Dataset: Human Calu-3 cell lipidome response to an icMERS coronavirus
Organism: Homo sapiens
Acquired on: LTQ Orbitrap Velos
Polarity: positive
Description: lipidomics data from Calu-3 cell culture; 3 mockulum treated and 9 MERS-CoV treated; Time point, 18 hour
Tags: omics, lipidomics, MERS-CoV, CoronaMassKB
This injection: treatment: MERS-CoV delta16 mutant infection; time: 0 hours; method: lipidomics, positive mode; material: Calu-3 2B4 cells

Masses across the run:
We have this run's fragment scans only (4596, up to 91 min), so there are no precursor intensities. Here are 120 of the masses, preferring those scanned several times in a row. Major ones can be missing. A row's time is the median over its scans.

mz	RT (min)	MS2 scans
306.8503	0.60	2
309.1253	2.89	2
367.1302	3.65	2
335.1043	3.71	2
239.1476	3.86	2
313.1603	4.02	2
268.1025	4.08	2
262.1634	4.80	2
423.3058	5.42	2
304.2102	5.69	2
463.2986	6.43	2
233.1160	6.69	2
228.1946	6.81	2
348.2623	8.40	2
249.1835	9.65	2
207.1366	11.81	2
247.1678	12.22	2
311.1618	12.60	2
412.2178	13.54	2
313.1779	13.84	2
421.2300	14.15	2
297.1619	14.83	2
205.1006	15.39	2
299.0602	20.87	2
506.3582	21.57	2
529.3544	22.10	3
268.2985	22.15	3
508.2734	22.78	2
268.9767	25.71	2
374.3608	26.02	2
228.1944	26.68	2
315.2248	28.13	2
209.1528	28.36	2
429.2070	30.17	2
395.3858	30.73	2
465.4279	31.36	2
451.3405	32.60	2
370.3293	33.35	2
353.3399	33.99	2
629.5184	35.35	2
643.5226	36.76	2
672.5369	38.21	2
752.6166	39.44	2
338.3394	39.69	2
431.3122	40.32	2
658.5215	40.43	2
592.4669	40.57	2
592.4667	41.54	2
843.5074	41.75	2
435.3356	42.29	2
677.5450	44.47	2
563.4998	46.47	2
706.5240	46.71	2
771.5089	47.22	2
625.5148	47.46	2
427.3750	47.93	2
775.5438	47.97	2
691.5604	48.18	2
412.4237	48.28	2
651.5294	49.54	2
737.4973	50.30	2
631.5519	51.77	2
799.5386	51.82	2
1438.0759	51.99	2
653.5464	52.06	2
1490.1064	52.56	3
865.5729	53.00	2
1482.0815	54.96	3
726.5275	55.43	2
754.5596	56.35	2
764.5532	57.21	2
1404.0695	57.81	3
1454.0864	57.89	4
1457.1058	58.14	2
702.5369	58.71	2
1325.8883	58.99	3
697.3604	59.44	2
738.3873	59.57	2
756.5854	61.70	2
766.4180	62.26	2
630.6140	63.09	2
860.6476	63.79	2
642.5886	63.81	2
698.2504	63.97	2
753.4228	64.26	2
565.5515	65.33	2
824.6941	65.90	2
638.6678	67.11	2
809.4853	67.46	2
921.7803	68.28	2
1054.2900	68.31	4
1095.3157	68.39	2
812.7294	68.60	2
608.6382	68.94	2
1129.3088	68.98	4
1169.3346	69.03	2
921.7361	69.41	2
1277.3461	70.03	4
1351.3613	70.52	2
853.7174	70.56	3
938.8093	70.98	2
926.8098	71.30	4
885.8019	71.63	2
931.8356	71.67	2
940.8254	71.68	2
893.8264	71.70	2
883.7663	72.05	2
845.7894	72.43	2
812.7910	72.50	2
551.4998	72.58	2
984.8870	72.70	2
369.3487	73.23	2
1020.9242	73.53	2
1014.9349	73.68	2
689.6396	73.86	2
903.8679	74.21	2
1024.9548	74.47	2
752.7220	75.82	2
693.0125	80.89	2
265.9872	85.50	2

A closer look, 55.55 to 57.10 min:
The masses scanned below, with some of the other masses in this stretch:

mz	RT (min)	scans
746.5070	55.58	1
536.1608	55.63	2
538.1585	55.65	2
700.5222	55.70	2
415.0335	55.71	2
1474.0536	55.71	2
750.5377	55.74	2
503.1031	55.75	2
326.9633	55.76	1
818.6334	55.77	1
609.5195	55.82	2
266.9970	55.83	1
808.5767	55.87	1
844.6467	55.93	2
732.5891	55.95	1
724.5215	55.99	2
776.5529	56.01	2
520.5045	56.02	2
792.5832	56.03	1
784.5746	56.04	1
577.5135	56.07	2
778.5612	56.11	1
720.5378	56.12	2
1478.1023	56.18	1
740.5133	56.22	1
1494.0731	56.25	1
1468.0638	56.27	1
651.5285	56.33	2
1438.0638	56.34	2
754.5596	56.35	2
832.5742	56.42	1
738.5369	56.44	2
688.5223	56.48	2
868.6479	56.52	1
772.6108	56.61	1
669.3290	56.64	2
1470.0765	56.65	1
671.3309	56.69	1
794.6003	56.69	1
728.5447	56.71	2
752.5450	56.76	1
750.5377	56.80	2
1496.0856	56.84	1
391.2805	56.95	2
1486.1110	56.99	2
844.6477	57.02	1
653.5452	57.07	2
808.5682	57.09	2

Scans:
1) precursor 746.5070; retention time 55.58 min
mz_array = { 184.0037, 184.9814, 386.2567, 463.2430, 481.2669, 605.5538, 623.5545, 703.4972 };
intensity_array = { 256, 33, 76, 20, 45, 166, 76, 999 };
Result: Ion formula probably C41H74NNaO7P+. A better scan would help confirm this.

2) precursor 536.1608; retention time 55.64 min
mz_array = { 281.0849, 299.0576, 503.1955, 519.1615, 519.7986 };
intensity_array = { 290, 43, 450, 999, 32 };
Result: Reads as siloxane background ion. A better scan would help confirm this.

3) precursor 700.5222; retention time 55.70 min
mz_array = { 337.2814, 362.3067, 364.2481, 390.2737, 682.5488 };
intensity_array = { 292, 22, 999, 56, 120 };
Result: Composition C39H75NO7P+; not identified further. Likely class: Glycerophospholipids. A better scan would help confirm this.
Peak assignments: 364.2481 C21H34NO4+

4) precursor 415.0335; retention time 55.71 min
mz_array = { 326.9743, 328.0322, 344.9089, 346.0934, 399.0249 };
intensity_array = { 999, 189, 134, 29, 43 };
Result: Reads as inorganic or metal-containing ion. A better scan would help confirm this.

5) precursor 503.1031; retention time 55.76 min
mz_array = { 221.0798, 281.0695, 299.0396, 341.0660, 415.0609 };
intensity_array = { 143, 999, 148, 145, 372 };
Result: Reads as siloxane background ion. A better scan would help confirm this.

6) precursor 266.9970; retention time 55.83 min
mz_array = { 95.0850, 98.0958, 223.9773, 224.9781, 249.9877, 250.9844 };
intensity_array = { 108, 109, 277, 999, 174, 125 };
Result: Reads as inorganic or metal-containing ion. A better scan would help confirm this.

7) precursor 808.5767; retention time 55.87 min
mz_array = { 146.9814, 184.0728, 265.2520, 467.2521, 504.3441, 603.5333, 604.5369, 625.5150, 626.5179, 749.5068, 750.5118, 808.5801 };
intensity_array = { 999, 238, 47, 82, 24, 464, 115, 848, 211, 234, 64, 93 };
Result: Composition C44H84NNaO8P+; not identified further. Likely class: Glycerophospholipids.
Peak assignments: 808.5801 C44H84NNaO8P+ precursor; 749.5068 C41H75NaO8P+ (C3H9N lost); 603.5333 C39H71O4+; 467.2521 C23H41NaO6P+; 265.2520 C18H33O+; 146.9814 C2H5NaO4P+

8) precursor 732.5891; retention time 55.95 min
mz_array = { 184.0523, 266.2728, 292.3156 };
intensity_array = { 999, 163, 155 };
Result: Tentatively the lipid PC O-33:1 (C41H82NO7P, [M+H]+). A better scan would help confirm this.

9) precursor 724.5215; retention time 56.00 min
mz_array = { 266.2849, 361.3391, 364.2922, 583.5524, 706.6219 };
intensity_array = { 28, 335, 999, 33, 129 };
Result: Ion formula probably C41H75NO7P+. A better scan would help confirm this.

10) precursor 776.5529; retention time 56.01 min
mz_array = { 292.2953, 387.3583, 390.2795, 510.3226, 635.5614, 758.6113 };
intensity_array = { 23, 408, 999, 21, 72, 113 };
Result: Comes out with scan 8, and the two masses fit one molecule, C41H82NO7P, as [M+H]+ there and [M+2Na-H]+ here. Going by this scan only: Probably PE O-40:7, C45H78NO7P, as [M+H]+.
Peak assignments: 390.2795 C27H36NO+

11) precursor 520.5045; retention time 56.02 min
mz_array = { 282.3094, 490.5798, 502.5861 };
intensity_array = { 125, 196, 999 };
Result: Reads as inorganic or metal-containing ion.

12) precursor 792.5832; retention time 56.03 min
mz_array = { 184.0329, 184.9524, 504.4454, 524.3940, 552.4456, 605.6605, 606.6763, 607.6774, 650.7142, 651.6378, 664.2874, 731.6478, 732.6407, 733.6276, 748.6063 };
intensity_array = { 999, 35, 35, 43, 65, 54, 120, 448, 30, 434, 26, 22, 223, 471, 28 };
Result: Ion formula probably C46H83NO7P+. A better scan would help confirm this. Much of the strong signal is not assigned to this ion.

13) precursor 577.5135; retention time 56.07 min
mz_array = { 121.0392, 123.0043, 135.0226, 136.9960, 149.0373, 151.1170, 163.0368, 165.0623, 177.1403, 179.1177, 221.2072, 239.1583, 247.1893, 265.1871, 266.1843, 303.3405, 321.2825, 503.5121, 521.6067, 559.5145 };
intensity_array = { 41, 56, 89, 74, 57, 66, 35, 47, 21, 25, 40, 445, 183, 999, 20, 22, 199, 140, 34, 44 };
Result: Ion formula probably C37H69O4+. A better scan would help confirm this.

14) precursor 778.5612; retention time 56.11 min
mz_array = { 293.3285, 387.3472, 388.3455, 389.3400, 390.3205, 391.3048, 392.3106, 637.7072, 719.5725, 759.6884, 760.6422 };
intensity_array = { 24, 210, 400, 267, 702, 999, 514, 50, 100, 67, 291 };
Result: Ion formula probably C45H79NO7P+. What was isolated is the M+2 isotope of that ion.

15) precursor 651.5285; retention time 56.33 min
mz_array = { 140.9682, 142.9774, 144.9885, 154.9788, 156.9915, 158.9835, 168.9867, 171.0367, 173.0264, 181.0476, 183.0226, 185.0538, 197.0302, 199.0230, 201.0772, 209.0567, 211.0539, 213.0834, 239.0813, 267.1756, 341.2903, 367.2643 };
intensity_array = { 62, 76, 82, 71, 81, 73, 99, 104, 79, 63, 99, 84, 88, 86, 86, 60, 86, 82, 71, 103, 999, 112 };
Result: Composition C43H71O4+; not identified further. A better scan would help confirm this. Much of the strong signal is not assigned to this ion.

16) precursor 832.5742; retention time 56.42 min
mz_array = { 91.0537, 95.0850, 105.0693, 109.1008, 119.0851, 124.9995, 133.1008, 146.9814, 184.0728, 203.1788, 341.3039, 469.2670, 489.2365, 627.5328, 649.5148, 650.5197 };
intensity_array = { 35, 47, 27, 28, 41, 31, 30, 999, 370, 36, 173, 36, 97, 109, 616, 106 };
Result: C46H84NNaO8P+; most likely C46H84NO8P as [M+Na]+. No structure assigned. Likely class: Glycerophospholipids.
Peak assignments: 489.2365 C25H39NaO6P+; 341.3039 C21H41O3+; 146.9814 C2H5NaO4P+; 119.0851 C9H11+; 95.0850 C7H11+

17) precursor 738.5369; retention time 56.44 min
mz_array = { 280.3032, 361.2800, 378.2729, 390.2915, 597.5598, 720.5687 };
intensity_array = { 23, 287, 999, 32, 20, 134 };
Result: Ion formula probably C42H77NO7P+. A better scan would help confirm this.

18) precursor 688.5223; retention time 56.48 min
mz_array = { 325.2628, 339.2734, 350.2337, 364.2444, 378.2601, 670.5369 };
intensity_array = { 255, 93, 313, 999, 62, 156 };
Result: Composition C38H75NO7P+; not identified further. A better scan would help confirm this.

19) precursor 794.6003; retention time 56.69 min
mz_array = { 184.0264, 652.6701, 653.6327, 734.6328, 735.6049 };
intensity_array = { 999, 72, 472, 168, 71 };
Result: Ion formula probably C46H85NO7P+. A better scan would help confirm this. Much of the strong signal is not assigned to this ion.

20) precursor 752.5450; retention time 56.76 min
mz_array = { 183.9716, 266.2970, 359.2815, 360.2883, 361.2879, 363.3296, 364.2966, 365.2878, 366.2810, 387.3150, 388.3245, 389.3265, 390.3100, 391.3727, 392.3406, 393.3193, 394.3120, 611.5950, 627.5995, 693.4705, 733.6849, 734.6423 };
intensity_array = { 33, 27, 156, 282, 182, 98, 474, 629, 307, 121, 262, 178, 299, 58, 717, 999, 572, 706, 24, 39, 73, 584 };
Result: Composition C43H77NO7P+; not identified further. What was isolated is the M+2 isotope of that ion.

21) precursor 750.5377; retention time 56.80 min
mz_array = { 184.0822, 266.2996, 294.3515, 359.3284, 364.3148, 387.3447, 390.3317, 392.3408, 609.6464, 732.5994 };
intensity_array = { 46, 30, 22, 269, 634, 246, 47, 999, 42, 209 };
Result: Tentatively the lipid PE 38:4 (C43H78NO8P, [M+H-H2O]+). A better scan would help confirm this.
Peak assignments: 387.3447 C23H47O4+; 359.3284 C25H43O+

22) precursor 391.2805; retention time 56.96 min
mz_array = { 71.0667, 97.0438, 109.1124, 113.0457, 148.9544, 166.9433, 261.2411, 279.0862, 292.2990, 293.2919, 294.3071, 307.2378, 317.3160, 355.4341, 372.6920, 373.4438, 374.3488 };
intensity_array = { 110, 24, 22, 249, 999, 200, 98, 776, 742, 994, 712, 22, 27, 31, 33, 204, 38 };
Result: Ion formula probably C24H39O4+. A better scan would help confirm this. Much of the strong signal is not assigned to this ion.

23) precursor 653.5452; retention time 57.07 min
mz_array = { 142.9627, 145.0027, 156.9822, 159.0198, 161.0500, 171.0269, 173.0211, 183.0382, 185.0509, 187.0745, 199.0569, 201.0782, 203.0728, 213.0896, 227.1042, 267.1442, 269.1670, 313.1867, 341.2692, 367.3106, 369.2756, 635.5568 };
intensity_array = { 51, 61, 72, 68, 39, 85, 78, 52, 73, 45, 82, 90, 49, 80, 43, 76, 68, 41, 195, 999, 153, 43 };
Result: Composition C43H73O4+; not identified further. A better scan would help confirm this. Much of the strong signal is not assigned to this ion.

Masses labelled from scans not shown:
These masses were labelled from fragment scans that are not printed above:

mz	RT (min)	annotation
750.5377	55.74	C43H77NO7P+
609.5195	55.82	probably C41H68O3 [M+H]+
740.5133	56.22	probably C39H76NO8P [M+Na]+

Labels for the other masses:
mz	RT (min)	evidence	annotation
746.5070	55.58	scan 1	tentatively C41H74NNaO7P+
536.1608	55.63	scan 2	probably a siloxane background ion
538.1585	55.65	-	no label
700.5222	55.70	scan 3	probably C39H75NO7P+
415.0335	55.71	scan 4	probably an inorganic or metal-containing ion
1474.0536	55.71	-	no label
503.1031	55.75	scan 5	probably a siloxane background ion
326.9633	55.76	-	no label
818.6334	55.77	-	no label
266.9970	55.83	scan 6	probably an inorganic or metal-containing ion
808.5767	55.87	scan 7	C44H84NNaO8P+
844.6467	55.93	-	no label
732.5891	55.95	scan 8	tentatively PC O-33:1, C41H82NO7P [M+H]+
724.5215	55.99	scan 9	tentatively C41H75NO7P+
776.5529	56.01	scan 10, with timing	likely PE O-40:7, C45H78NO7P [M+H]+, though it may just be [M+2Na-H]+ of the molecule that gives 732.5891 (tentatively PC O-33:1)
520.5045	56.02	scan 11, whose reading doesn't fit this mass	no label
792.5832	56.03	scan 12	tentatively C46H83NO7P+ (the spectrum may be mixed)
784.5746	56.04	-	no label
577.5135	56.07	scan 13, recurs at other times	tentatively C37H69O4+ (perhaps background, or a peak's tail)
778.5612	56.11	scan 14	perhaps an isotope peak of C45H79NO7P+
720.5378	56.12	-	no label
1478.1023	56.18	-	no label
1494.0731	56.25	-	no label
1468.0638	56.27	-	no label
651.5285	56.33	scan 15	probably C43H71O4+ (the spectrum may be mixed)
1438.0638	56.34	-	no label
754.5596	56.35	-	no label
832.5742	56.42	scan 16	probably C46H84NO8P [M+Na]+
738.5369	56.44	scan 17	tentatively C42H77NO7P+
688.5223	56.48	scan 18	probably C38H75NO7P+
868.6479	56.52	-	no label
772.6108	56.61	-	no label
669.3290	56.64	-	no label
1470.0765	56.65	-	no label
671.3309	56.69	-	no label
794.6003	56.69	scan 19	tentatively C46H85NO7P+ (the spectrum may be mixed)
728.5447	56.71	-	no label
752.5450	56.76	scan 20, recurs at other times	perhaps an isotope peak of C43H77NO7P+ (perhaps background, or a peak's tail)
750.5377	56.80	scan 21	tentatively PE 38:4, C43H78NO8P [M+H-H2O]+
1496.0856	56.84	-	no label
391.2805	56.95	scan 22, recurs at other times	tentatively C24H39O4+ (the spectrum may be mixed) (perhaps background, or a peak's tail)
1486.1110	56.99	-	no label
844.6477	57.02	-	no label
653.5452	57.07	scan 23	probably C43H73O4+ (the spectrum may be mixed)
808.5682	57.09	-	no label